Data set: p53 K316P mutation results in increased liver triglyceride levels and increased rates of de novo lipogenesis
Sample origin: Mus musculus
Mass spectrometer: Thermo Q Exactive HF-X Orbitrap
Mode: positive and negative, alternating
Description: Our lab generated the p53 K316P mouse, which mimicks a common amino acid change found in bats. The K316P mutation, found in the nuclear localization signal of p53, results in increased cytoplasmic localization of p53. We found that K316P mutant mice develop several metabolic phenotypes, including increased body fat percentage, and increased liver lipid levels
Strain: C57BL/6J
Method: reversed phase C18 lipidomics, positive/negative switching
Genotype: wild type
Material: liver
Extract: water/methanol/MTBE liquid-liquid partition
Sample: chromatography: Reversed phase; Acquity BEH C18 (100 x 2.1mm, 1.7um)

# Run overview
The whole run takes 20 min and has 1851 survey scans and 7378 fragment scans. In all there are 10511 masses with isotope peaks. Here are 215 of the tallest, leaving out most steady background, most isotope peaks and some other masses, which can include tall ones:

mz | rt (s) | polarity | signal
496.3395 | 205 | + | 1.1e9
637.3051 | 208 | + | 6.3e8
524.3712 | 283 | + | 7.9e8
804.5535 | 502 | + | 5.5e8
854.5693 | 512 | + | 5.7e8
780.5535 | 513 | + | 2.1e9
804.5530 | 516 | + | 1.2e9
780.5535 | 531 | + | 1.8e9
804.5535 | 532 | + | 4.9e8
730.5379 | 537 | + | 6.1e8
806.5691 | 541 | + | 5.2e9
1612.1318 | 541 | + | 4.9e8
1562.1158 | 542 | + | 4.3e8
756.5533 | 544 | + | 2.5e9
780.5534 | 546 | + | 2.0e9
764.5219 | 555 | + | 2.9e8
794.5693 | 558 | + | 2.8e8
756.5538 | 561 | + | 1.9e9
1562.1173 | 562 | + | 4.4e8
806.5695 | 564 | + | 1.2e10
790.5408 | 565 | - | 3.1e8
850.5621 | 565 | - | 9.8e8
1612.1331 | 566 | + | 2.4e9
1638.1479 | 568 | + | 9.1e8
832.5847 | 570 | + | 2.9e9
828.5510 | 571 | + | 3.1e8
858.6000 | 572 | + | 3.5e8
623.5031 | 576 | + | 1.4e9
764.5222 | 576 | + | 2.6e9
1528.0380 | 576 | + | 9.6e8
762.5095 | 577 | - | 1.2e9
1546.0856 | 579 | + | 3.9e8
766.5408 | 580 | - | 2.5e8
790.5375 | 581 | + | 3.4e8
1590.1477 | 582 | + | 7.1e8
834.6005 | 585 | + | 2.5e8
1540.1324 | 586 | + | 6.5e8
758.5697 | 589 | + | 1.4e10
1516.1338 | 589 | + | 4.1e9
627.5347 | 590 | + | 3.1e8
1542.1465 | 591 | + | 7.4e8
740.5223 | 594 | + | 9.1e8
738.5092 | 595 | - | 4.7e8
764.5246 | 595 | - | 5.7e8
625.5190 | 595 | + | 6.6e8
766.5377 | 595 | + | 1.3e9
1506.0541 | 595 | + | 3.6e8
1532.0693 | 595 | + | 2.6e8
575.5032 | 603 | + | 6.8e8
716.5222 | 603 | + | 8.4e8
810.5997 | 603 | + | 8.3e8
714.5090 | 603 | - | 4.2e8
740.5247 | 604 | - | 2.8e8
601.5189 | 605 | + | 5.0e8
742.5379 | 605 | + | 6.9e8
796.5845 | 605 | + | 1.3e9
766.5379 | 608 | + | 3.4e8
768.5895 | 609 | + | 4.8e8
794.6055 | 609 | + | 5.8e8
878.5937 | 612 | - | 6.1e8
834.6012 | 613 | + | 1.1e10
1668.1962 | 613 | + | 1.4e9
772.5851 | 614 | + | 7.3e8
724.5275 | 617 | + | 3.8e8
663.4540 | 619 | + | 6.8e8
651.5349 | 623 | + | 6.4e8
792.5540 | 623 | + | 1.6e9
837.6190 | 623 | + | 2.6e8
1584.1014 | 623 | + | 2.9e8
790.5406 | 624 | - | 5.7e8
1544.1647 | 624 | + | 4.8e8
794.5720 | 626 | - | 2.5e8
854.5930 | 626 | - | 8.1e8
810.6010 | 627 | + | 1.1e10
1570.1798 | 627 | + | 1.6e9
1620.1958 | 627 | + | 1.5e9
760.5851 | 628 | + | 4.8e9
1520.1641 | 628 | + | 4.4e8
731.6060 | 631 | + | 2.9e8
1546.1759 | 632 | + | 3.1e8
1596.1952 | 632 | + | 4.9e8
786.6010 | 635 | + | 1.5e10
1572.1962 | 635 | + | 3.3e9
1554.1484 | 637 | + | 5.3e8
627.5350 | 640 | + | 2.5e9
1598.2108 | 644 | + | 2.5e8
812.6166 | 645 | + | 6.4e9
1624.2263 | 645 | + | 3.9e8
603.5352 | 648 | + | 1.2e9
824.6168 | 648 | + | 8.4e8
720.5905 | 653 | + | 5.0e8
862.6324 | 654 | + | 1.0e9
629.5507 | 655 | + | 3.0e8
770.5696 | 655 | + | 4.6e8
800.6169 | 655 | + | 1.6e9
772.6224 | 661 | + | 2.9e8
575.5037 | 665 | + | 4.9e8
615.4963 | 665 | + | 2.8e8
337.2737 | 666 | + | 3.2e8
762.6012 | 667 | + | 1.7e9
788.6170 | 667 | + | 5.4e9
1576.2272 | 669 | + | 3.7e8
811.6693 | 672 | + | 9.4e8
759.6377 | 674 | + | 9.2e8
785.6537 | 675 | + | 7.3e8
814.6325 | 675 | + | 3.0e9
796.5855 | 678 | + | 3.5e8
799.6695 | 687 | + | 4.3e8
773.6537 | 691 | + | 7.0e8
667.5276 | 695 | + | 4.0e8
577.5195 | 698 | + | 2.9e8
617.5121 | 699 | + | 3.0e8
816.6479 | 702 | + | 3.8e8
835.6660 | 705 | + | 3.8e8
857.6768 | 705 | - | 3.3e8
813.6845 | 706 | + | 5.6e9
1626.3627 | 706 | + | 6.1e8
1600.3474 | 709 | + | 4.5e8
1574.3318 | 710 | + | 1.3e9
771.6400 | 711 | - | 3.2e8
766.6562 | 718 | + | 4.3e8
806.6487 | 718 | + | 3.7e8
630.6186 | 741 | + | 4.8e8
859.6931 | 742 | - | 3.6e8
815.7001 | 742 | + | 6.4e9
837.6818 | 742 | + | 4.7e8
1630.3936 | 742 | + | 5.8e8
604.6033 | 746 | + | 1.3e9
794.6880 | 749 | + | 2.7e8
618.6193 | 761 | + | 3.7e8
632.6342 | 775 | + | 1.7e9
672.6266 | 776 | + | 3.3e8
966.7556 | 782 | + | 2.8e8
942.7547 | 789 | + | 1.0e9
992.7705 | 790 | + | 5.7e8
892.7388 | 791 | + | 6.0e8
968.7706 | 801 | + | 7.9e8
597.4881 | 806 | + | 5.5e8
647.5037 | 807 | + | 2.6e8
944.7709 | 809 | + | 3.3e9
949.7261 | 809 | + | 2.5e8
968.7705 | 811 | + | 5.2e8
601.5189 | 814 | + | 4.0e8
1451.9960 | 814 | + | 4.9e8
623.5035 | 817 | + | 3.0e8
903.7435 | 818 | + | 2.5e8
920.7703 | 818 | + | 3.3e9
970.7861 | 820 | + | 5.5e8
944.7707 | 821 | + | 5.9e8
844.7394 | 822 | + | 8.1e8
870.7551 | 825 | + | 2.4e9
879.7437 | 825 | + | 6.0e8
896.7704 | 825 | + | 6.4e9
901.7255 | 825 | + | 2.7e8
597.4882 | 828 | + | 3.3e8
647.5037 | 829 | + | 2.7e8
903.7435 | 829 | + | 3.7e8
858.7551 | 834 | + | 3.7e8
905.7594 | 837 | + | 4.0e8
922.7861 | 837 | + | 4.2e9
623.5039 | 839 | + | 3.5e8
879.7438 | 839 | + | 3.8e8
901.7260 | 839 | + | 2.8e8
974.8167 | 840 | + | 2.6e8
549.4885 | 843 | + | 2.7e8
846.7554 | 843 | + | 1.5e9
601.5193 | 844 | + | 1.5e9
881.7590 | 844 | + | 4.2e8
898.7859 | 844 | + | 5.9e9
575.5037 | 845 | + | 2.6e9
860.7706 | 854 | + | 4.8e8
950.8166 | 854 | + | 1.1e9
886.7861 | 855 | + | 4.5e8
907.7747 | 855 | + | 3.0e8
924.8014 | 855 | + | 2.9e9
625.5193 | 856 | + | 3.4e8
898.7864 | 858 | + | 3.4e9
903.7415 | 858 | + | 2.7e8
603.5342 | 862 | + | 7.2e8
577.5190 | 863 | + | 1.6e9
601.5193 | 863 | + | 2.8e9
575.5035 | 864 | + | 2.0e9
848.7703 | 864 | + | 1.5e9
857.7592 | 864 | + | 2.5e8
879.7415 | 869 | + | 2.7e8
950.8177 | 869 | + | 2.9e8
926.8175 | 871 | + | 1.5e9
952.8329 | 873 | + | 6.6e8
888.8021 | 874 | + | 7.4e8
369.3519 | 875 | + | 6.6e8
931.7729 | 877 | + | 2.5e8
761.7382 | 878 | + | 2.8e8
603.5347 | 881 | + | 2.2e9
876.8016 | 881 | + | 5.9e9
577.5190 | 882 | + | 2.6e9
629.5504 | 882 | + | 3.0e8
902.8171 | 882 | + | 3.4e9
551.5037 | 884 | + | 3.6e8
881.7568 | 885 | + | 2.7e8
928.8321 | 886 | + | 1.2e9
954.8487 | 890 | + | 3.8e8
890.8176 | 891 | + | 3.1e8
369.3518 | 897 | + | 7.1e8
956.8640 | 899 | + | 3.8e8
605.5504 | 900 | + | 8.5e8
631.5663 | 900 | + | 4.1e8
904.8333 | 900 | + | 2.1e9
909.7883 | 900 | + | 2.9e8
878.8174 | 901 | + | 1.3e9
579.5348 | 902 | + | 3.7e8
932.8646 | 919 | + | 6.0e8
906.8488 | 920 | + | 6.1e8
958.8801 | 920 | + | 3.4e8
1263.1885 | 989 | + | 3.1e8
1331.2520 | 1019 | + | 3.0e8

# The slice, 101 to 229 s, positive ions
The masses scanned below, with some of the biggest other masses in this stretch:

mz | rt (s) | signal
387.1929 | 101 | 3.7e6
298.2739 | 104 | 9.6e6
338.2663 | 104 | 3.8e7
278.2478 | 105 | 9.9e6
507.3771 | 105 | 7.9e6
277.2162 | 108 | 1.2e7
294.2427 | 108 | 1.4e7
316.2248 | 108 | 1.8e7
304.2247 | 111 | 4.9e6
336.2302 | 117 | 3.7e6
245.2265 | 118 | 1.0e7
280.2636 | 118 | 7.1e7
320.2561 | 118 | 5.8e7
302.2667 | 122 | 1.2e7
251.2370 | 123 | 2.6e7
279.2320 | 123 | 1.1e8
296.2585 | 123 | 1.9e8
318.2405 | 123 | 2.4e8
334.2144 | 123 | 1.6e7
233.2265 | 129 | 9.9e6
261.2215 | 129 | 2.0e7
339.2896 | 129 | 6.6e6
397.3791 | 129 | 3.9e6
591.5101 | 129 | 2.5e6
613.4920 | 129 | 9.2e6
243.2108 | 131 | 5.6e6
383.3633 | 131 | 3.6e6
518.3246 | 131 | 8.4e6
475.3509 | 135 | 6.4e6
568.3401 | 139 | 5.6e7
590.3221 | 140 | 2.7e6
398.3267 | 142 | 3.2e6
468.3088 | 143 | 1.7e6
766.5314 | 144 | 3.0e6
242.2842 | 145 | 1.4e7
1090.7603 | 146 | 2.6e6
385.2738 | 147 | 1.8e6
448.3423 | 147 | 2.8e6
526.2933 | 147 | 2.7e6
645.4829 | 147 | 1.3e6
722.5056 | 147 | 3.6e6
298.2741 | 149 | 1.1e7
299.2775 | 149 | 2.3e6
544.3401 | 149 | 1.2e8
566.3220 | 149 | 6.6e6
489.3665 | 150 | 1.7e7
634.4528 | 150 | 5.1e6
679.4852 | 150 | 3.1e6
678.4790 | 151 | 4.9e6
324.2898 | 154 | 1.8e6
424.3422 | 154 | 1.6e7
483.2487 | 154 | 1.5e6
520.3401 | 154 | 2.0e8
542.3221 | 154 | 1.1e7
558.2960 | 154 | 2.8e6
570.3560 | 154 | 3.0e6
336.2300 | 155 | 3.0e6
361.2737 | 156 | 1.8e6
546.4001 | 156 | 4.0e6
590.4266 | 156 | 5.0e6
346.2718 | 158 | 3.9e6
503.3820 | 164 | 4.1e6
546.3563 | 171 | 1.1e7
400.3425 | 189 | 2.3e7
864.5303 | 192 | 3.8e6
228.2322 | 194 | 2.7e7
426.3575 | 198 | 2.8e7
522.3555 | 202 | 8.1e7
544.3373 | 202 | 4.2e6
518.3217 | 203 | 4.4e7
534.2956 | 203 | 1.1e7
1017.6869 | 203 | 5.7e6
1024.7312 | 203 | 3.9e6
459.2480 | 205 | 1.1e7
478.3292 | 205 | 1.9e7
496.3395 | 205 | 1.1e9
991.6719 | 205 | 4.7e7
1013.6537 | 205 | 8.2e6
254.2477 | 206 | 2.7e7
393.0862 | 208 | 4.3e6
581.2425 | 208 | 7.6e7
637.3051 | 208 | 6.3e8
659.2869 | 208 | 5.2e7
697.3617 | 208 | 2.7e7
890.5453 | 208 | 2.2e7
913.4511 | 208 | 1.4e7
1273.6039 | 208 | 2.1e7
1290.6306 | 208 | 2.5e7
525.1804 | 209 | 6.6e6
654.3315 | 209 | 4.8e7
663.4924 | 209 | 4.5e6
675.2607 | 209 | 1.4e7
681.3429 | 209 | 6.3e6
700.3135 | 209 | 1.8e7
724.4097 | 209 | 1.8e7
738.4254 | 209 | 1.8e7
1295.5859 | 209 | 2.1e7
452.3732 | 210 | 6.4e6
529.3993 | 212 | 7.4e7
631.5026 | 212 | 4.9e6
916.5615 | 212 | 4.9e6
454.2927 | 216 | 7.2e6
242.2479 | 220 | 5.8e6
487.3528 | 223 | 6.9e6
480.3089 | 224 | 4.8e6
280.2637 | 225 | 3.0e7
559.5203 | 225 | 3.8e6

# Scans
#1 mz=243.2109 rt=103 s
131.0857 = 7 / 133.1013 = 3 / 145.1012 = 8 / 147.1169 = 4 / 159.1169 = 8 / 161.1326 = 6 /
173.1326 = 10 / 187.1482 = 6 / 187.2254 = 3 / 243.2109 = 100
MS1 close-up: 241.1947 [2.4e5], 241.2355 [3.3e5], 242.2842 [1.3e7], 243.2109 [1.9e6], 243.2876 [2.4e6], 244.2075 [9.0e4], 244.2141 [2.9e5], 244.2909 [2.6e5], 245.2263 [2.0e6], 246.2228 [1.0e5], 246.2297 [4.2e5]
The ion is C18H27+.
Chance of each structure for C18H28O [M+H-H2O]+:
- CCC=CCC=CCC=CC=CC(O)CC=CCC (in silico), p=4%
- CCC=CCC=CC=CC(O)CC=CCC=CCC (in silico), p=3%
- CCC=CCC=CCC=CCC=CC=CC(O)CC (in silico), p=3%
- not listed, p=90%
Peak formulas, by exact mass:
- 131.0857 = C10H11+
- 133.1013 = C10H13+
- 145.1012 = C11H13+ loss of C7H14
- 147.1169 = C11H15+ loss of C7H12
- 159.1169 = C12H15+ loss of C6H12
- 161.1326 = C12H17+ loss of C6H10
- 173.1326 = C13H17+ loss of C5H10
- 187.1482 = C14H19+ loss of C4H8
- 243.2109 = C18H27+ precursor

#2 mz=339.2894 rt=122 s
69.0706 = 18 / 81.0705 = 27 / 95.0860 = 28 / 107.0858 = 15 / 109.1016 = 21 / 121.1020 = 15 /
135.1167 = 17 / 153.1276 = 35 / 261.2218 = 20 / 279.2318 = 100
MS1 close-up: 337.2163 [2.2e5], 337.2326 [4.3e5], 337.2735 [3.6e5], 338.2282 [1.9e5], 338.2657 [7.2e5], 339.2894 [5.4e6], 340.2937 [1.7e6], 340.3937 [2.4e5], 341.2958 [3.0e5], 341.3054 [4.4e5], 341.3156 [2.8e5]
C21H39O3+; most likely C21H38O3 as [M+H]+. No structure assigned.
Peak formulas, by exact mass:
- 69.0706 = C5H9+
- 81.0705 = C6H9+
- 95.0860 = C7H11+
- 107.0858 = C8H11+
- 109.1016 = C8H13+
- 121.1020 = C9H13+
- 135.1167 = C10H15+
- 153.1276 = C10H17O+
- 261.2218 = C18H29O+
- 279.2318 = C18H31O2+ loss of C3H8O

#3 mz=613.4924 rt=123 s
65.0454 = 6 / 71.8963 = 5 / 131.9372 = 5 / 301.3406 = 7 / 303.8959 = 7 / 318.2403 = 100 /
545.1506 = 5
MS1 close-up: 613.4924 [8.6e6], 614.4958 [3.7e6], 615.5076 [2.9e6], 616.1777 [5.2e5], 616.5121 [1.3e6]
Ion formula probably C36H66N2NaO4+. Another ion of the same compound would help confirm this.
Peak formulas, by exact mass:
- 318.2403 = C18H33NNaO2+

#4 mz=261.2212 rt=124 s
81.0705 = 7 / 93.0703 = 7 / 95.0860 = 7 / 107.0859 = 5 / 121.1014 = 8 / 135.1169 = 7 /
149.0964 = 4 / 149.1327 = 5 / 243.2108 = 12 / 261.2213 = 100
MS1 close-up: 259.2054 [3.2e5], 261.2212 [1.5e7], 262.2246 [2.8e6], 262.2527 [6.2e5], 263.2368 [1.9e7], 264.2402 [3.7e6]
The ion is C18H29O+. Class: Fatty Acyls.
Peak formulas, by exact mass:
- 81.0705 = C6H9+
- 93.0703 = C7H9+
- 95.0860 = C7H11+
- 107.0859 = C8H11+
- 121.1014 = C9H13+
- 135.1169 = C10H15+
- 149.0964 = C10H13O+
- 149.1327 = C11H17+
- 243.2108 = C18H27+ loss of H2O
- 261.2213 = C18H29O+ precursor

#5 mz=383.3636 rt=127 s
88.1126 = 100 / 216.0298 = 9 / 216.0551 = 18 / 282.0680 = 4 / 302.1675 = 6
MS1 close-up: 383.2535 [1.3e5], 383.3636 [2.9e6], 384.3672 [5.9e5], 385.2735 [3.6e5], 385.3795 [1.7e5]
Ion formula probably C23H47N2O2+.
Peak formulas, by exact mass:
- 88.1126 = C5H14N+

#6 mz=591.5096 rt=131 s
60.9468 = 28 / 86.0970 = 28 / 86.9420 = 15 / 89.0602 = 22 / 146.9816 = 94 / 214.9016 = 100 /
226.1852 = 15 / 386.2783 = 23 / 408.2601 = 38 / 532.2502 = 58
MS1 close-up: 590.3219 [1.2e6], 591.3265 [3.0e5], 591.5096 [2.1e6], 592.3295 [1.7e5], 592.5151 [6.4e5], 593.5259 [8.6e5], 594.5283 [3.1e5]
The ion is C36H67N2O4+. Another ion of the same compound would help confirm this. Some main peaks are unassigned, so the spectrum may be mixed.

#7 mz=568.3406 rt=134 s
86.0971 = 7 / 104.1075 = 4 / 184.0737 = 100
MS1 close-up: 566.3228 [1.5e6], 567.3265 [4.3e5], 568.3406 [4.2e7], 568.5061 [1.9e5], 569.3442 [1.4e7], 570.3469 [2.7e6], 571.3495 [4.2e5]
[M+H]+ of LPC 22:6, C30H50NO7P (rule-based lipid annotation).
Peak formulas, by exact mass:
- 86.0971 = C5H12N+
- 104.1075 = C5H14NO+
- 184.0737 = C5H15NO4P+

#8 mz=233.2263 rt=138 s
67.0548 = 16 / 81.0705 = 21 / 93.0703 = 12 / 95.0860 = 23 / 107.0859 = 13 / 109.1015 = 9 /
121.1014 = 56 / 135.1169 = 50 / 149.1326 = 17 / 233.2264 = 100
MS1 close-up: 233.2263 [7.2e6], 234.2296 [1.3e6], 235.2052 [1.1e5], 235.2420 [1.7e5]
The ion is C17H29+.
Peak formulas, by exact mass:
- 67.0548 = C5H7+
- 81.0705 = C6H9+
- 93.0703 = C7H9+
- 95.0860 = C7H11+
- 107.0859 = C8H11+
- 109.1015 = C8H13+
- 121.1014 = C9H13+
- 135.1169 = C10H15+ loss of C7H14
- 149.1326 = C11H17+ loss of C6H12
- 233.2264 = C17H29+ precursor

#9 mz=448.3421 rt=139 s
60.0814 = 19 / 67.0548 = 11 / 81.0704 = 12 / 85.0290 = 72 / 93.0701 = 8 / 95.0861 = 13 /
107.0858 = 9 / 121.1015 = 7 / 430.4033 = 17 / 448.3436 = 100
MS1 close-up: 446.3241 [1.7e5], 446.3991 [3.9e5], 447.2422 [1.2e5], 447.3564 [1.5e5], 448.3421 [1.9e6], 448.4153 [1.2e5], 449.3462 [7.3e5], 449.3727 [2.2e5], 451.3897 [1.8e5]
[M+H]+ of CAR 20:4, C27H45NO4; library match, given at the level the spectrum supports. Class: acylcarnitine.
Peak formulas, by exact mass:
- 60.0814 = C3H10N+
- 67.0548 = C5H7+
- 81.0704 = C6H9+
- 85.0290 = C4H5O2+
- 93.0701 = C7H9+
- 95.0861 = C7H11+
- 107.0858 = C8H11+
- 121.1015 = C9H13+
- 448.3436 = C27H46NO4+ precursor

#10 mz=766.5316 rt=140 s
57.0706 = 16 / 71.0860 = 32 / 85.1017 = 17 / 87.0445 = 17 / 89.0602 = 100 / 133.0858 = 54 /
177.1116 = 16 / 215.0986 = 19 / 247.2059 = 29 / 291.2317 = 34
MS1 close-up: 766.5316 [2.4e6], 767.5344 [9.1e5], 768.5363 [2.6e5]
[M+NH4]+ of C39H72O13; a weak lead is CCCCCCCCCc1ccc(OCCOCCOCCOCCOCCOCCOCCOCCOCCOCCOCCOCCO)cc1 or something close to it. Class: Phenol ethers.
Chance of each structure for C39H72O13 [M+NH4]+:
- CCCCCCCCCc1ccc(OCCOCCOCCOCCOCCOCCOCCOCCOCCOCCOCCOCCO)cc1, p=34%
- CCCCCCC(C)(C)c1ccc(OCCOCCOCCOCCOCCOCCOCCOCCOCCOCCOCCOCCO)cc1, p=10%
- CCC(C)CCC(CC)c1ccc(OCCOCCOCCOCCOCCOCCOCCOCCOCCOCCOCCOCCO)cc1, p=6%
- CCCCC(CCCC)c1ccc(OCCOCCOCCOCCOCCOCCOCCOCCOCCOCCOCCOCCO)cc1, p=3%
- not listed, p=47%
Peak formulas, by exact mass:
- 57.0706 = C4H9+
- 71.0860 = C5H11+
- 85.1017 = C6H13+
- 87.0445 = C4H7O2+
- 89.0602 = C4H9O2+
- 133.0858 = C6H13O3+
- 247.2059 = C17H27O+
- 291.2317 = C19H31O2+

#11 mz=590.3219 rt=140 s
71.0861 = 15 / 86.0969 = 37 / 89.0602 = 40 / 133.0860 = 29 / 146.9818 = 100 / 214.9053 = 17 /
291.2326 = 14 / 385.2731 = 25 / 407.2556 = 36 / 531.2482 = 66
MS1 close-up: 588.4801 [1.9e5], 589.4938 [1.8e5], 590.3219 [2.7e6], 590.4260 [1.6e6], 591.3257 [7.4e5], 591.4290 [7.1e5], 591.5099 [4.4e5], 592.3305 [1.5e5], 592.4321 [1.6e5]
Appears at about the same time as scan 7, and together they fit one molecule, C30H50NO7P, as [M+H]+ there and [M+Na]+ here. Likely the lipid LPC 22:6 (C30H50NO7P, [M+Na]+).
Peak formulas, by exact mass:
- 71.0861 = C5H11+
- 86.0969 = C5H12N+
- 146.9818 = C2H5NaO4P+
- 291.2326 = C19H31O2+
- 531.2482 = C27H41NaO7P+ loss of C3H9N

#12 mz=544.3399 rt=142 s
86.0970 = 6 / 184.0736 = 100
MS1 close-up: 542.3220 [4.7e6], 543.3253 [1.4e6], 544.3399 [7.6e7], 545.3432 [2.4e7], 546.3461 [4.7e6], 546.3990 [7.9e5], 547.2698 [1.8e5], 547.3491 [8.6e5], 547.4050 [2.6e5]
Lipid: LPC 20:4 (C28H50NO7P, [M+H]+).
Peak formulas, by exact mass:
- 86.0970 = C5H12N+
- 184.0736 = C5H15NO4P+

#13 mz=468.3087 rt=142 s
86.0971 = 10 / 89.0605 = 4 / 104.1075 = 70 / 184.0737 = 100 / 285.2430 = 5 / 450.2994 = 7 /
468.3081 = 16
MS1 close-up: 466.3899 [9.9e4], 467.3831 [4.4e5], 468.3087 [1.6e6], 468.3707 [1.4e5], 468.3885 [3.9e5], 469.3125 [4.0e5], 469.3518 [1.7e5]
Lipid: LPC 14:0 (C22H46NO7P, [M+H]+).
Peak formulas, by exact mass:
- 86.0971 = C5H12N+
- 89.0605 = C4H9O2+
- 104.1075 = C5H14NO+
- 184.0737 = C5H15NO4P+
- 285.2430 = C17H33O3+
- 450.2994 = C22H45NO6P+ loss of H2O
- 468.3081 = C22H47NO7P+ precursor

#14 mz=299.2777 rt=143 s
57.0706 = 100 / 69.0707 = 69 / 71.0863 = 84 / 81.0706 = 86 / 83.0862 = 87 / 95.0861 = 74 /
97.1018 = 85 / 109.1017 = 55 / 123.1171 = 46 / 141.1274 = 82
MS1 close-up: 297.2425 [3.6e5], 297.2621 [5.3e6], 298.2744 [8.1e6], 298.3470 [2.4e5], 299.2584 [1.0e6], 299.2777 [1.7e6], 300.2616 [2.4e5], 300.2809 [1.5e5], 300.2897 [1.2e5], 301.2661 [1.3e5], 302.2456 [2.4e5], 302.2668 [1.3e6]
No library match. Formula: undetermined. Fragments with one fitting formula: 97.1018 C7H13+, 95.0861 C7H11+, 83.0862 C6H11+, 81.0706 C6H9+, 71.0863 C5H11+, 69.0707 C5H9+, 57.0706 C4H9+.

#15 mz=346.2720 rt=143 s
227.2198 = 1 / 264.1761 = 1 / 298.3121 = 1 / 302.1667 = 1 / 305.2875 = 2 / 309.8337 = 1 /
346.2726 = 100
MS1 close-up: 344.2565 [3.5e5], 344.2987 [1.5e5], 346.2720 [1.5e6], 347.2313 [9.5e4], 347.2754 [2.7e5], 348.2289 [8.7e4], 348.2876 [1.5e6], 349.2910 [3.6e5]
The ion is C20H37NNaO2+. Another ion of the same compound would help confirm this.

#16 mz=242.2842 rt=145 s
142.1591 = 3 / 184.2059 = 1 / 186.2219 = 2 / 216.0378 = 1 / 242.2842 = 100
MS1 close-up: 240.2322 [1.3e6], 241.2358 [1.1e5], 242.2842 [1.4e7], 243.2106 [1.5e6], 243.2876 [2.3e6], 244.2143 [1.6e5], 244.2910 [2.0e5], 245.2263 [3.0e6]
Likely Tetrabutylammonium, CCCC[N+](CCCC)(CCCC)CCCC (C16H36N, [M]+). Class: Organonitrogen compounds.
Chance of each structure for C16H36N [M]+:
- Tetrabutylammonium, CCCC[N+](CCCC)(CCCC)CCCC, p=71%
- dibutyl-ethyl-hexylazanium, CCCCCC[N+](CC)(CCCC)CCCC, p=4%
- dibutyl-bis(2-methylpropyl)azanium, CCCC[N+](CCCC)(CC(C)C)CC(C)C, p=4%
- tributyl(2-methylpropyl)azanium, CCCC[N+](CCCC)(CCCC)CC(C)C, p=3%
- not listed, p=18%
Peak formulas, by exact mass:
- 142.1591 = C9H20N+
- 184.2059 = C12H26N+ loss of C4H10
- 186.2219 = C12H28N+ loss of C4H8
- 242.2842 = C16H36N+ precursor

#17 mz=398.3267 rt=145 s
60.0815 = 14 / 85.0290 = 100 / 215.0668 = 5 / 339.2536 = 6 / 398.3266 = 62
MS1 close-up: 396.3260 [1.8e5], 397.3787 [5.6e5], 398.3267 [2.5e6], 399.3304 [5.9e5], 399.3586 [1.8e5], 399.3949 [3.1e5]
Lipid: CAR 16:1 (C23H43NO4, [M+H]+).
Peak formulas, by exact mass:
- 60.0815 = C3H10N+
- 85.0290 = C4H5O2+
- 339.2536 = C20H35O4+ loss of C3H9N
- 398.3266 = C23H44NO4+ precursor

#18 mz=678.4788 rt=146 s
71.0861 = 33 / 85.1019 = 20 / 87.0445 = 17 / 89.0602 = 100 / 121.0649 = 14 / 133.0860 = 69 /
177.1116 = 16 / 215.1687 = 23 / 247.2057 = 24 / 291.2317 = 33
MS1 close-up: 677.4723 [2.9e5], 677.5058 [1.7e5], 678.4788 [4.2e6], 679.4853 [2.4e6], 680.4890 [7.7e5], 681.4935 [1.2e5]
C35H68NO11+; most likely C35H64O11 as [M+NH4]+. No structure assigned. Class: Phenol ethers.
Chance of each structure for C35H64O11 [M+NH4]+:
- CCCCCCCCCc1ccc(OCCOCCOCCOCCOCCOCCOCCOCCOCCOCCO)cc1, p=29%
- CCCCCCC(C)(C)c1ccc(OCCOCCOCCOCCOCCOCCOCCOCCOCCOCCO)cc1, p=14%
- CC(C)C(C)CC(C)(C)c1ccc(OCCOCCOCCOCCOCCOCCOCCOCCOCCOCCO)cc1, p=6%
- CC(C)CCCCCCc1ccc(OCCOCCOCCOCCOCCOCCOCCOCCOCCOCCO)cc1, p=3%
- not listed, p=48%
Peak formulas, by exact mass:
- 71.0861 = C5H11+
- 85.1019 = C6H13+
- 87.0445 = C4H7O2+
- 89.0602 = C4H9O2+
- 121.0649 = C8H9O+
- 133.0860 = C6H13O3+
- 247.2057 = C17H27O+
- 291.2317 = C19H31O2+

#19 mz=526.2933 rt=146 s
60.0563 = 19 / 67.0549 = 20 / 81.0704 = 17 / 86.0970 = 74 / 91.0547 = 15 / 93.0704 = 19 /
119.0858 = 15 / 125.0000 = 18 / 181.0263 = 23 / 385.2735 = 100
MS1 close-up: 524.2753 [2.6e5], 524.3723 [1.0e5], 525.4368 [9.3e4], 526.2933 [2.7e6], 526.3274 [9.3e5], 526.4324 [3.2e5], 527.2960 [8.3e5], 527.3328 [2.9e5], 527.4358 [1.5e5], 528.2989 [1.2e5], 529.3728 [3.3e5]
lysophosphatidylethanolamine; LPE 22:6; C27H44NO7P; [M+H]+. Double-bond position and branching are not determined.
Peak formulas, by exact mass:
- 67.0549 = C5H7+
- 81.0704 = C6H9+
- 91.0547 = C7H7+
- 93.0704 = C7H9+
- 119.0858 = C9H11+
- 181.0263 = C5H10O5P+

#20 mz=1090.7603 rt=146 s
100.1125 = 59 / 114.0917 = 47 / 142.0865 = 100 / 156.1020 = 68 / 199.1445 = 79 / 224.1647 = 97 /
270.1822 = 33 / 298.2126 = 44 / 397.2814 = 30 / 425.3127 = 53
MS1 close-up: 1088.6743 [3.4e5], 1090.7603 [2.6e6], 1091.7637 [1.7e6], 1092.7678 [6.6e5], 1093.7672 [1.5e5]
C55H100N11O11+; most likely C55H99N11O11 as [M+H]+. No structure assigned.
Chance of each structure for C55H99N11O11 [M+H]+:
- CCC1NC(=O)CN(C)C(=O)C(C(C)C)N(C)C(=O)C(CC(C)C)N(C)C(=O)C(CC(C)C)N(C)C(=O)C(C)NC(=O)C(C)NC(=O)C(CC(C)C)N(C)C(=O)C(C(C)C)NC(=O)C(CC(C)C)N(C)C(=O)CN(C)C1=O, p=17%
- not listed, p=83%
Peak formulas, by exact mass:
- 100.1125 = C6H14N+
- 114.0917 = C6H12NO+
- 142.0865 = C7H12NO2+
- 156.1020 = C8H14NO2+
- 199.1445 = C10H19N2O2+
- 224.1647 = C13H22NO2+
- 270.1822 = C13H24N3O3+
- 298.2126 = C15H28N3O3+

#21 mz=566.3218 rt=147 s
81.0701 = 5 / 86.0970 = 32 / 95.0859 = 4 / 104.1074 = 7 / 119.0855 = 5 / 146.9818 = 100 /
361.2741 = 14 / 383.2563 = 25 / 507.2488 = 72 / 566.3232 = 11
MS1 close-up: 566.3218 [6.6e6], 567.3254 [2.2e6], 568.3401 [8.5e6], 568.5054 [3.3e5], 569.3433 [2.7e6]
Elutes with scan 12, and together they fit one molecule, C28H50NO7P, as [M+H]+ there and [M+Na]+ here. That would make the ion C28H50NNaO7P+.
Peak formulas, by exact mass:
- 81.0701 = C6H9+
- 86.0970 = C5H12N+
- 95.0859 = C7H11+
- 104.1074 = C5H14NO+
- 119.0855 = C9H11+
- 146.9818 = C2H5NaO4P+
- 507.2488 = C25H41NaO7P+ loss of C3H9N
- 566.3232 = C28H50NNaO7P+ precursor

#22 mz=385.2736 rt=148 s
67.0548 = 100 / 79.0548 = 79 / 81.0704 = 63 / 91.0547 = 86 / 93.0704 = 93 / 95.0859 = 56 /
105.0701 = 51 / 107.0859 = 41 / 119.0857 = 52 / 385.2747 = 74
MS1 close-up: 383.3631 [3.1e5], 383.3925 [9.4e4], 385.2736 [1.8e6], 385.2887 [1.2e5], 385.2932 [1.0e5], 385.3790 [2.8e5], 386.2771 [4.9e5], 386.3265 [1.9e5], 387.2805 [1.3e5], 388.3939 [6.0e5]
The ion is C25H37O3+.
Peak formulas, by exact mass:
- 67.0548 = C5H7+
- 79.0548 = C6H7+
- 81.0704 = C6H9+
- 91.0547 = C7H7+
- 93.0704 = C7H9+
- 95.0859 = C7H11+
- 105.0701 = C8H9+
- 107.0859 = C8H11+
- 119.0857 = C9H11+
- 385.2747 = C25H37O3+ precursor

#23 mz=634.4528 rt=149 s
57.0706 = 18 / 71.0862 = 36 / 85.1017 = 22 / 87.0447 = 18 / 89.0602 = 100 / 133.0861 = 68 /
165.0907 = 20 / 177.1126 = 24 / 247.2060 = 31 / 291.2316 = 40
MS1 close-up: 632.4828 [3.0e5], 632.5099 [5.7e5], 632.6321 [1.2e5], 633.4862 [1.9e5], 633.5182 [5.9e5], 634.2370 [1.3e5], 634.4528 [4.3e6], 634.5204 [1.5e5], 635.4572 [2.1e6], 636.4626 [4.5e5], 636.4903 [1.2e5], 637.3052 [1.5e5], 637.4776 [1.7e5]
The ion is C33H64NO10+.
Peak formulas, by exact mass:
- 57.0706 = C4H9+
- 71.0862 = C5H11+
- 85.1017 = C6H13+
- 87.0447 = C4H7O2+
- 89.0602 = C4H9O2+
- 133.0861 = C6H13O3+
- 165.0907 = C10H13O2+
- 177.1126 = C8H17O4+
- 247.2060 = C17H27O+
- 291.2316 = C19H31O2+

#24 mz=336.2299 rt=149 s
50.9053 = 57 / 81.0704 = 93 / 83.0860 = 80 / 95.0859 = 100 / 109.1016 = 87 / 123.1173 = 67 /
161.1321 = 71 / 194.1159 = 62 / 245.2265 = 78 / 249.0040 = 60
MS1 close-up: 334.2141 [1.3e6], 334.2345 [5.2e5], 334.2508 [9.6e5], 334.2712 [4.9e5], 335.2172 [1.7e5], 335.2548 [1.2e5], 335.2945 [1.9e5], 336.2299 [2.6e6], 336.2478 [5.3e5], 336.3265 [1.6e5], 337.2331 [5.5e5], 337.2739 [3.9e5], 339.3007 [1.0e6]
The ion is C18H35KNO2+. Class: Fatty Acyls. Another ion of the same compound would help confirm this.
Peak formulas, by exact mass:
- 81.0704 = C6H9+
- 83.0860 = C6H11+
- 95.0859 = C7H11+
- 109.1016 = C8H13+
- 123.1173 = C9H15+
- 245.2265 = C18H29+

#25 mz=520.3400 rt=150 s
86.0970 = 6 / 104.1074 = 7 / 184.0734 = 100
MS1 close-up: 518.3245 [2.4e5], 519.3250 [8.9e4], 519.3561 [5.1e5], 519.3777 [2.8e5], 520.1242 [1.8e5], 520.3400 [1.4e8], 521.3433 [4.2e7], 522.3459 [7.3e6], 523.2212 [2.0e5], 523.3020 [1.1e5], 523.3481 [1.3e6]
LPC 18:2, C26H50NO7P, [M+H]+; lysophosphatidylcholine by its class-specific fragments.
Peak formulas, by exact mass:
- 86.0970 = C5H12N+
- 104.1074 = C5H14NO+
- 184.0734 = C5H15NO4P+

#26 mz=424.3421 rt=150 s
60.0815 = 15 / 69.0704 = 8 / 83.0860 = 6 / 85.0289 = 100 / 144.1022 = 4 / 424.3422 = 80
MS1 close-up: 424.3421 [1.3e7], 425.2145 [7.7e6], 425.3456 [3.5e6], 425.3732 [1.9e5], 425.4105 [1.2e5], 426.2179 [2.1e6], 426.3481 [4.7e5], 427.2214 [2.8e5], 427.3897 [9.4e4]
The ion is C25H46NO4+. Class: Fatty Acyls.
Peak formulas, by exact mass:
- 60.0815 = C3H10N+
- 69.0704 = C5H9+
- 83.0860 = C6H11+
- 85.0289 = C4H5O2+
- 144.1022 = C7H14NO2+
- 424.3422 = C25H46NO4+ precursor

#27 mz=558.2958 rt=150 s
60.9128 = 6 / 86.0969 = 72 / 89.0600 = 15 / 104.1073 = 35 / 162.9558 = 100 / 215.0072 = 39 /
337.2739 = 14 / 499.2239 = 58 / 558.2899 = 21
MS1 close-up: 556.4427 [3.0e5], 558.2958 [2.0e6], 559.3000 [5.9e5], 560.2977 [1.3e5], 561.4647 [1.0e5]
Elutes with scan 25, and the two masses fit one molecule, C26H50NO7P, as [M+H]+ there and [M+K]+ here. Likely the lipid LPC 18:2 (C26H50NO7P, [M+K]+).
Peak formulas, by exact mass:
- 86.0969 = C5H12N+
- 104.1073 = C5H14NO+
- 162.9558 = C2H5KO4P+
- 337.2739 = C21H37O3+
- 499.2239 = C23H41KO7P+ loss of C3H9N

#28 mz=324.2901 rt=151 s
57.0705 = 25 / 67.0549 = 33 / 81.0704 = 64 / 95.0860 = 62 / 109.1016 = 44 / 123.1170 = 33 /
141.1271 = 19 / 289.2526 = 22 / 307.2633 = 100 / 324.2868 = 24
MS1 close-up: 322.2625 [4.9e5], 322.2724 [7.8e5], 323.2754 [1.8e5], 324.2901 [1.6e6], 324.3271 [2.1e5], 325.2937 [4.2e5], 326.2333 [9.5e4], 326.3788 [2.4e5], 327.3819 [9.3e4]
C20H38NO2+; most likely C20H34O2 as [M+NH4]+. No structure assigned.
Peak formulas, by exact mass:
- 57.0705 = C4H9+
- 67.0549 = C5H7+
- 81.0704 = C6H9+
- 95.0860 = C7H11+
- 109.1016 = C8H13+
- 123.1170 = C9H15+
- 141.1271 = C9H17O+
- 289.2526 = C20H33O+ loss of H2O + NH3
- 307.2633 = C20H35O2+ loss of NH3

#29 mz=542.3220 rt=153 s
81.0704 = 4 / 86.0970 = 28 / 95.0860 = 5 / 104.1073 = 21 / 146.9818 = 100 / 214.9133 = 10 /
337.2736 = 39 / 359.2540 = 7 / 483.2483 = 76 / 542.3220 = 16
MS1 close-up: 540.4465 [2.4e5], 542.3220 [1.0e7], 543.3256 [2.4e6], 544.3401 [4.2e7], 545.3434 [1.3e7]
Comes out with scan 25, and together they fit one molecule, C26H50NO7P, as [M+H]+ there and [M+Na]+ here. That would make the ion C26H50NNaO7P+.
Peak formulas, by exact mass:
- 81.0704 = C6H9+
- 86.0970 = C5H12N+
- 95.0860 = C7H11+
- 104.1073 = C5H14NO+
- 146.9818 = C2H5NaO4P+
- 483.2483 = C23H41NaO7P+ loss of C3H9N
- 542.3220 = C26H50NNaO7P+ precursor

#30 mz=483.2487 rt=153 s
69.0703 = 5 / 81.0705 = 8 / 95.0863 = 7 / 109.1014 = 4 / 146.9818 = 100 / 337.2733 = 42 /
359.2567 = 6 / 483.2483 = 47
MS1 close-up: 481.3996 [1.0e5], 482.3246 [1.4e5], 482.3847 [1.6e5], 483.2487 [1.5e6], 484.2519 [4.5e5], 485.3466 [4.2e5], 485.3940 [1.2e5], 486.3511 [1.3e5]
Ion formula probably C23H41NaO7P+. Another ion of the same compound would help confirm this.
Peak formulas, by exact mass:
- 69.0703 = C5H9+
- 81.0705 = C6H9+
- 95.0863 = C7H11+
- 109.1014 = C8H13+
- 146.9818 = C2H5NaO4P+
- 337.2733 = C19H38NaO3+
- 359.2567 = C21H36NaO3+
- 483.2483 = C23H41NaO7P+ precursor

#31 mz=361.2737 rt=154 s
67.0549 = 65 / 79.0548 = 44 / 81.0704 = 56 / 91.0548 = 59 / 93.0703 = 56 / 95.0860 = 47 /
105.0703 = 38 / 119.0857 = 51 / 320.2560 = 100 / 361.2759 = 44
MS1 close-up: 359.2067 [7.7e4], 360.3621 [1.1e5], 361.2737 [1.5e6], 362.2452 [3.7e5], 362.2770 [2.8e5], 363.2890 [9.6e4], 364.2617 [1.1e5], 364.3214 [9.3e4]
The ion is C23H37O3+.
Peak formulas, by exact mass:
- 67.0549 = C5H7+
- 79.0548 = C6H7+
- 81.0704 = C6H9+
- 91.0548 = C7H7+
- 93.0703 = C7H9+
- 95.0860 = C7H11+
- 105.0703 = C8H9+
- 119.0857 = C9H11+
- 361.2759 = C23H37O3+ precursor

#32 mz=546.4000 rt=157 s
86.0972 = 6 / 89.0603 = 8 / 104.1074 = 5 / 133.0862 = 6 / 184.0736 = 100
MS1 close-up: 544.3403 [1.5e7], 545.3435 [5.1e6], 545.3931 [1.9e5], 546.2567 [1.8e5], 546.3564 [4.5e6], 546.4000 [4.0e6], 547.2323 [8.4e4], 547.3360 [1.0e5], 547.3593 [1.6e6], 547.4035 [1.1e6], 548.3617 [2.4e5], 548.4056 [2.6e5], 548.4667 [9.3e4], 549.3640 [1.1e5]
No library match. Formula: undetermined. Fragments with one fitting formula: 89.0603 C4H9O2+, 86.0972 C5H12N+. The spectrum may be mixed.

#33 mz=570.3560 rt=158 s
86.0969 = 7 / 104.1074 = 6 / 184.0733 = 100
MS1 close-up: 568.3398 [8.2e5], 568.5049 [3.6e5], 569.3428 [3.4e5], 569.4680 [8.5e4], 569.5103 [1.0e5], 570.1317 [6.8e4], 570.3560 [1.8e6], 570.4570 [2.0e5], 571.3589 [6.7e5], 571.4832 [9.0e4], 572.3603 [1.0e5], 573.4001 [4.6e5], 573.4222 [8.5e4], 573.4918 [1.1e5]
Level 3: LPC 22:5 | C30H52NO7P | [M+H]+.
Peak formulas, by exact mass:
- 86.0969 = C5H12N+
- 104.1074 = C5H14NO+
- 184.0733 = C5H15NO4P+

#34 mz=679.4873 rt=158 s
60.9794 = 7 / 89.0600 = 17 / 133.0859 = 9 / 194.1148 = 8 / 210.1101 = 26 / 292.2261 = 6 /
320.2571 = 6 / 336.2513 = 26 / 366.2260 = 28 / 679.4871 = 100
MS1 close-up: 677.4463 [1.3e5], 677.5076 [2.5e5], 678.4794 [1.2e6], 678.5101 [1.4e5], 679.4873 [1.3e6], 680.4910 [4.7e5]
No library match. Formula: undetermined. Fragments with one fitting formula: 89.0600 C4H9O2+. Possible markers: 89.0600 (polyethylene glycol unit).

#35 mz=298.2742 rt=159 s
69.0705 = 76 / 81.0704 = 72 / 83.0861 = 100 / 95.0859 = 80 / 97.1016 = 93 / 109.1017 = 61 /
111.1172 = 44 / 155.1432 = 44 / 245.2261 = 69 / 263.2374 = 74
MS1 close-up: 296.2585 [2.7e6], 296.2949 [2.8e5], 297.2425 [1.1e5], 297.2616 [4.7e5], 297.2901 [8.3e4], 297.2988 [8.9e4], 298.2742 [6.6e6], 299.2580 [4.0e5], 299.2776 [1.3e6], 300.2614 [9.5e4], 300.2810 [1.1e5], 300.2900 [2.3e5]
The ion is C18H36NO2+.
Peak formulas, by exact mass:
- 69.0705 = C5H9+
- 81.0704 = C6H9+
- 83.0861 = C6H11+
- 95.0859 = C7H11+
- 97.1016 = C7H13+
- 109.1017 = C8H13+
- 111.1172 = C8H15+
- 155.1432 = C10H19O+
- 245.2261 = C18H29+ loss of 2 H2O + NH3
- 263.2374 = C18H31O+ loss of H2O + NH3

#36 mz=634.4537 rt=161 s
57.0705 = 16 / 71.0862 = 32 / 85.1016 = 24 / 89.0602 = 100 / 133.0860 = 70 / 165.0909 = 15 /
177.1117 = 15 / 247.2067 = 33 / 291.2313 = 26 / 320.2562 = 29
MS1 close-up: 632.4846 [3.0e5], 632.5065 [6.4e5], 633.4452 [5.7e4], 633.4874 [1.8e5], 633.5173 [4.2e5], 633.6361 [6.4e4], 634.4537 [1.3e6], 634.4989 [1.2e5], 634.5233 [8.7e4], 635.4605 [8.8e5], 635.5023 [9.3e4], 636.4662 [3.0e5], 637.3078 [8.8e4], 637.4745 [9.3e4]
Level 3: C33H60O10 | [M+NH4]+ | Nonoxynol-9 or isomer | CCCCCCCCCc1ccc(OCCOCCOCCOCCOCCOCCOCCOCCOCCO)cc1. Compound class: Phenol ethers.
Peak formulas, by exact mass:
- 57.0705 = C4H9+
- 71.0862 = C5H11+
- 85.1016 = C6H13+
- 89.0602 = C4H9O2+
- 133.0860 = C6H13O3+
- 165.0909 = C10H13O2+
- 247.2067 = C17H27O+

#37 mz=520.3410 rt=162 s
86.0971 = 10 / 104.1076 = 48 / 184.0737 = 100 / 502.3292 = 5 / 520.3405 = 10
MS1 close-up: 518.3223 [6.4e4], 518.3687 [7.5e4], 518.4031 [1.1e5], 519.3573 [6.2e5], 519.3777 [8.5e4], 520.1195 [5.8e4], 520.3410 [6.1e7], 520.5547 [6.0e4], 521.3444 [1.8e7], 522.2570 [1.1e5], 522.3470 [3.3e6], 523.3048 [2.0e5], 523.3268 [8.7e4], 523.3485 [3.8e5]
lysophosphatidylcholine; LPC 18:2; C26H50NO7P; [M+H]+.
Peak formulas, by exact mass:
- 86.0971 = C5H12N+
- 104.1076 = C5H14NO+
- 184.0737 = C5H15NO4P+
- 502.3292 = C26H49NO6P+ loss of H2O
- 520.3405 = C26H51NO7P+ precursor

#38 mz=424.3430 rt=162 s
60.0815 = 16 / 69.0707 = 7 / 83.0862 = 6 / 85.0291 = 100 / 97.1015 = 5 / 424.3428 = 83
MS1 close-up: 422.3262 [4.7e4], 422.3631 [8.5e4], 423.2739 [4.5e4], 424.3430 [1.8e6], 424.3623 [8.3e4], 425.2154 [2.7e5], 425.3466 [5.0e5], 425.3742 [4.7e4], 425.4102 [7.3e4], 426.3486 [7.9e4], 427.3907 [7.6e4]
The ion is C25H46NO4+. Class: Fatty Acyls.
Peak formulas, by exact mass:
- 60.0815 = C3H10N+
- 69.0707 = C5H9+
- 83.0862 = C6H11+
- 85.0291 = C4H5O2+
- 97.1015 = C7H13+
- 424.3428 = C25H46NO4+ precursor

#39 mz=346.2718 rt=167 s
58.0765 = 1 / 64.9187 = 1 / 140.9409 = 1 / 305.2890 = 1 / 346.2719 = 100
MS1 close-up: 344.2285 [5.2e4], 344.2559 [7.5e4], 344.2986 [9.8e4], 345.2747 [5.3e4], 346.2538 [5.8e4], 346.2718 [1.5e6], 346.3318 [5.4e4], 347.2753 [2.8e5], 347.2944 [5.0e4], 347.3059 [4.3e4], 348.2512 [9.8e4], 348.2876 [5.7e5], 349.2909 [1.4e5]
The ion is C20H37NNaO2+. Another ion of the same compound would help confirm this.

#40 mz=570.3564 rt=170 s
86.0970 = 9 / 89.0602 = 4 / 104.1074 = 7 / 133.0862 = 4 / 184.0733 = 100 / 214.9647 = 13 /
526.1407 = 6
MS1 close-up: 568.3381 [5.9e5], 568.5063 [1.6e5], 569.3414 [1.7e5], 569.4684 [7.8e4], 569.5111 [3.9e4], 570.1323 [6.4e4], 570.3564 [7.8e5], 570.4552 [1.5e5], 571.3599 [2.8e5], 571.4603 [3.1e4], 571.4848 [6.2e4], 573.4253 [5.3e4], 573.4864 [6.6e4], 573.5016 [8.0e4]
Fragments are those of a lysophosphatidylcholine. Mass fits LPC 22:5, C30H52NO7P, as [M+H]+.
Peak formulas, by exact mass:
- 86.0970 = C5H12N+
- 104.1074 = C5H14NO+
- 184.0733 = C5H15NO4P+

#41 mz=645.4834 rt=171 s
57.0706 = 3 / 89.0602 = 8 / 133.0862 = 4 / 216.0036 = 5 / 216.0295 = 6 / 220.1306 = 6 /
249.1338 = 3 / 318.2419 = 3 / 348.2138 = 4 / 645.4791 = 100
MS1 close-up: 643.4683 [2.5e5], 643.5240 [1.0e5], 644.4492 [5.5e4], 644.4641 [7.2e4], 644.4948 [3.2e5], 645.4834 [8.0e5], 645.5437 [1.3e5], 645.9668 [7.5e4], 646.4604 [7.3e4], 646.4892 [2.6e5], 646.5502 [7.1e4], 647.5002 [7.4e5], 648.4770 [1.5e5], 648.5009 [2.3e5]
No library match. Formula: undetermined. Fragments with one fitting formula: 89.0602 C4H9O2+, 57.0706 C4H9+. Possible markers: 89.0602 (polyethylene glycol unit).

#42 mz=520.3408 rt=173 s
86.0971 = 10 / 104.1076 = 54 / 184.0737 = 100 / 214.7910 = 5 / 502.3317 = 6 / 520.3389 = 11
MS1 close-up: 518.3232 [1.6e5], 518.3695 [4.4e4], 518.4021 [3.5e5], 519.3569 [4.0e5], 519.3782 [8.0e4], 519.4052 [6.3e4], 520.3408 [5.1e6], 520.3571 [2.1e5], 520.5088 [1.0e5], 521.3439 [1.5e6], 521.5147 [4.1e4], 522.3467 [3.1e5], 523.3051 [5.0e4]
[M+H]+ of LPC 18:2, C26H50NO7P (rule-based lipid annotation). The chain is known only by its carbons and double bonds.
Peak formulas, by exact mass:
- 86.0971 = C5H12N+
- 104.1076 = C5H14NO+
- 184.0737 = C5H15NO4P+
- 502.3317 = C26H49NO6P+ loss of H2O
- 520.3389 = C26H51NO7P+ precursor

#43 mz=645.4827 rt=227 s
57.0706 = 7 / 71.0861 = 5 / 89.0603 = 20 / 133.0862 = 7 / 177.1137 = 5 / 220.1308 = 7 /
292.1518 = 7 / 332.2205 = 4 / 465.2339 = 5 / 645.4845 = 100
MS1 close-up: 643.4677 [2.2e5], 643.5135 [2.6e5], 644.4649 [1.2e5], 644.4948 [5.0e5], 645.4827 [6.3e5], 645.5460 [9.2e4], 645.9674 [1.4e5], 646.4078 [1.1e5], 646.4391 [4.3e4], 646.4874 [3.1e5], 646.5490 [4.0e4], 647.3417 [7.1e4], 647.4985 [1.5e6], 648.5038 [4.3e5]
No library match. Formula: undetermined. Fragments with one fitting formula: 89.0603 C4H9O2+, 71.0861 C5H11+, 57.0706 C4H9+. Possible markers: 89.0603 (polyethylene glycol unit).

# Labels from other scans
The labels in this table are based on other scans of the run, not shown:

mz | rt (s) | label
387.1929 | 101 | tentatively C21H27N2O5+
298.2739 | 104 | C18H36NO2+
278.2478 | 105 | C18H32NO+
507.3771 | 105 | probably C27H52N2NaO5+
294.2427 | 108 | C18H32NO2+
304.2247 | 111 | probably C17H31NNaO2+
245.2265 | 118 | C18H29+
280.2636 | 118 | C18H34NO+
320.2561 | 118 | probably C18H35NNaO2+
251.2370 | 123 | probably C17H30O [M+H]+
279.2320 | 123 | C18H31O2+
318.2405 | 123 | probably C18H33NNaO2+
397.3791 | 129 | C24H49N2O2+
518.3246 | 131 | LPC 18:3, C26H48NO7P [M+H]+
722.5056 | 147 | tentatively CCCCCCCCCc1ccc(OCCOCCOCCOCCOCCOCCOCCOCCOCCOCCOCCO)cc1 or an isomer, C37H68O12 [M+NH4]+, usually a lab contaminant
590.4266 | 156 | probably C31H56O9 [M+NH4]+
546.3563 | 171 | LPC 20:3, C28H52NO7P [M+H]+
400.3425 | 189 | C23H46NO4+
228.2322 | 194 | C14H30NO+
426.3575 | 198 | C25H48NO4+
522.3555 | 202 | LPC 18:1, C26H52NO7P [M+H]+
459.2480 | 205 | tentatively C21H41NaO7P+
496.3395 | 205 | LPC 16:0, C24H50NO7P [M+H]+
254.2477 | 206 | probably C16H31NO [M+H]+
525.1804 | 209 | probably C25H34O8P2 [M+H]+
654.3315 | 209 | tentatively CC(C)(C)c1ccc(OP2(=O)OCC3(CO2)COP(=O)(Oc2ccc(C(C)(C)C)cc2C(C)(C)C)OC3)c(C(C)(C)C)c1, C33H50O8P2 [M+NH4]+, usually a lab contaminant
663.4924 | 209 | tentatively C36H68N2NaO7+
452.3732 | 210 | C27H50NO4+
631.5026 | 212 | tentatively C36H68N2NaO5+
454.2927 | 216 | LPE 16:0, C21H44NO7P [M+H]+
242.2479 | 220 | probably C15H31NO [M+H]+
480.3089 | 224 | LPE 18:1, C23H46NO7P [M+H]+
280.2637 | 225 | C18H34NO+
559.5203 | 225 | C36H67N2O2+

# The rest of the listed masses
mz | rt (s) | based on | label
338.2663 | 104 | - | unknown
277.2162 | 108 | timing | probably [M+H-NH3]+ of the molecule that gives 294.2427 (C18H31NO2)
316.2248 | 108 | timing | probably [M+Na]+ of the molecule that gives 294.2427 (C18H31NO2)
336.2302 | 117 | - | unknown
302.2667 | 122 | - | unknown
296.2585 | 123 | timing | probably [M+H]+ of the molecule that gives 318.2405 (C18H33NO2)
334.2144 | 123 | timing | probably [M+K]+ of the molecule that gives 318.2405 (C18H33NO2)
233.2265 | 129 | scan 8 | C17H29+
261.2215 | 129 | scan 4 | C18H29O+
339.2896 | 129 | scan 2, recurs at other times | probably C21H38O3 [M+H]+ (perhaps background, or a peak's tail)
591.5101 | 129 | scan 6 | probably C36H67N2O4+ (the spectrum may be mixed)
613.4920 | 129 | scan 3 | tentatively C36H66N2NaO4+
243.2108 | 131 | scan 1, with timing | C18H27+, probably an in-source fragment of the molecule that gives 261.2215 (C18H29O+)
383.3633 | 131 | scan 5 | tentatively C23H47N2O2+
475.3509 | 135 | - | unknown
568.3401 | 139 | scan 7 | LPC 22:6, C30H50NO7P [M+H]+
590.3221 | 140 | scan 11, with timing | probably [M+Na]+ of the molecule that gives 568.3401 (LPC 22:6)
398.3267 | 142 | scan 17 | CAR 16:1, C23H43NO4 [M+H]+
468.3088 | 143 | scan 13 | LPC 14:0, C22H46NO7P [M+H]+
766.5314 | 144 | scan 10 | tentatively CCCCCCCCCc1ccc(OCCOCCOCCOCCOCCOCCOCCOCCOCCOCCOCCOCCO)cc1 or an isomer, C39H72O13 [M+NH4]+, usually a lab contaminant
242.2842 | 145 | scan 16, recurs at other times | likely Tetrabutylammonium, C16H36N [M]+, usually a lab contaminant (perhaps background, or a peak's tail)
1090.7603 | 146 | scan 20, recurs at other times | probably C55H99N11O11 [M+H]+ (perhaps background, or a peak's tail)
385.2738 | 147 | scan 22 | C25H37O3+
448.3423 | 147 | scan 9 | putatively CAR 20:4, C27H45NO4 [M+H]+
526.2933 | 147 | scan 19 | LPE 22:6, C27H44NO7P [M+H]+
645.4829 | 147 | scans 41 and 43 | unknown
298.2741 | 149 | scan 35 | C18H36NO2+
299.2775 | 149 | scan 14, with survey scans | probably an isotope peak of 298.2741
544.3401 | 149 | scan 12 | LPC 20:4, C28H50NO7P [M+H]+
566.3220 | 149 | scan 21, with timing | probably [M+Na]+ of the molecule that gives 544.3401 (LPC 20:4)
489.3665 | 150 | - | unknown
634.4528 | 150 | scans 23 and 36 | tentatively Nonoxynol-9 or an isomer, C33H60O10 [M+NH4]+, usually a lab contaminant
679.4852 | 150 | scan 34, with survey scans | probably an isotope peak of 678.4790
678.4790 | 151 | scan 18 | probably C35H64O11 [M+NH4]+
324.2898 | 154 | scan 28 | probably C20H34O2 [M+NH4]+
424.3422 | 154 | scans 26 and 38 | C25H46NO4+
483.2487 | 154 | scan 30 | tentatively C23H41NaO7P+
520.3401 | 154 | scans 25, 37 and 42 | LPC 18:2, C26H50NO7P [M+H]+
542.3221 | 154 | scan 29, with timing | probably [M+Na]+ of the molecule that gives 520.3401 (LPC 18:2)
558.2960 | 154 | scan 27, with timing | probably [M+K]+ of the molecule that gives 520.3401 (LPC 18:2)
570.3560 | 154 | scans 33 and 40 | LPC 22:5, C30H52NO7P [M+H]+
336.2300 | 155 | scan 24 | probably C18H35KNO2+
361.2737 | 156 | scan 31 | C23H37O3+
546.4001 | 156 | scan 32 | unknown
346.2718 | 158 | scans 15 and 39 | probably C20H37NNaO2+
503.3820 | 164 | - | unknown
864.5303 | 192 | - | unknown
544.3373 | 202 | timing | probably [M+Na]+ of the molecule that gives 522.3555 (LPC 18:1)
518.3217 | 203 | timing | probably [M+Na]+ of the molecule that gives 496.3395 (LPC 16:0)
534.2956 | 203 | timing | probably [M+K]+ of the molecule that gives 496.3395 (LPC 16:0)
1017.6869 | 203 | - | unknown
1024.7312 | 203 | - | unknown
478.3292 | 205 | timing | probably [M+H-H2O]+ of the molecule that gives 496.3395 (LPC 16:0)
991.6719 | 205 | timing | probably [2M+H]+ of the molecule that gives 496.3395 (LPC 16:0)
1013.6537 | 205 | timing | probably [2M+Na]+ of the molecule that gives 496.3395 (LPC 16:0)
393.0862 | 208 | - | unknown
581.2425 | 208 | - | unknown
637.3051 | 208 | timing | probably [M+H]+ of the molecule that gives 654.3315 (C33H50O8P2), usually a lab contaminant
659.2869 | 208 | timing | probably [M+Na]+ of the molecule that gives 654.3315 (C33H50O8P2), usually a lab contaminant
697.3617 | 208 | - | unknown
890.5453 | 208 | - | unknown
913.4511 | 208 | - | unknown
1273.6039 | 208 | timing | probably [2M+H]+ of the molecule that gives 654.3315 (C33H50O8P2), usually a lab contaminant
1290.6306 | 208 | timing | probably [2M+NH4]+ of the molecule that gives 654.3315 (C33H50O8P2), usually a lab contaminant
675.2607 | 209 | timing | probably [M+K]+ of the molecule that gives 654.3315 (C33H50O8P2), usually a lab contaminant
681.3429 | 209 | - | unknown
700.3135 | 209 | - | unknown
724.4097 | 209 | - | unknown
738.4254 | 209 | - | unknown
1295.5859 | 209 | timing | probably [2M+Na]+ of the molecule that gives 654.3315 (C33H50O8P2), usually a lab contaminant
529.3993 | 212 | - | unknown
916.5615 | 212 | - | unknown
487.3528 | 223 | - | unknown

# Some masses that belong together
- At 108 s, 3 masses probably come from one molecule, C18H31NO2: 294.2427 [M+H]+, 316.2248 [M+Na]+ and 277.2162 [M+H-NH3]+.
- At 123 s, 3 masses probably come from one molecule, C18H33NO2: 318.2405 [M+Na]+, 296.2585 [M+H]+ and 334.2144 [M+K]+.
- At 139 s, 2 masses probably come from one molecule, LPC 22:6 (C30H50NO7P): 568.3401 [M+H]+ and 590.3221 [M+Na]+.
- At 149 s, 2 masses probably come from one molecule, LPC 20:4 (C28H50NO7P): 544.3401 [M+H]+ and 566.3220 [M+Na]+.
- At 154 s, 3 masses probably come from one molecule, LPC 18:2 (C26H50NO7P): 520.3401 [M+H]+, 542.3221 [M+Na]+ and 558.2960 [M+K]+.
- At 202 s, 2 masses probably come from one molecule, LPC 18:1 (C26H52NO7P): 522.3555 [M+H]+ and 544.3373 [M+Na]+.
- At 205 s, 6 masses probably come from one molecule, LPC 16:0 (C24H50NO7P): 496.3395 [M+H]+, 518.3217 [M+Na]+, 534.2956 [M+K]+, 478.3292 [M+H-H2O]+, 991.6719 [2M+H]+ and 1013.6537 [2M+Na]+.
- At 209 s, 7 masses probably come from one molecule, tentatively CC(C)(C)c1ccc(OP2(=O)OCC3(CO2)COP(=O)(Oc2ccc(C(C)(C)C)cc2C(C)(C)C)OC3)c(C(C)(C)C)c1 (C33H50O8P2), usually a lab contaminant: 654.3315 [M+NH4]+, 637.3051 [M+H]+, 659.2869 [M+Na]+, 675.2607 [M+K]+, 1273.6039 [2M+H]+, 1295.5859 [2M+Na]+ and 1290.6306 [2M+NH4]+.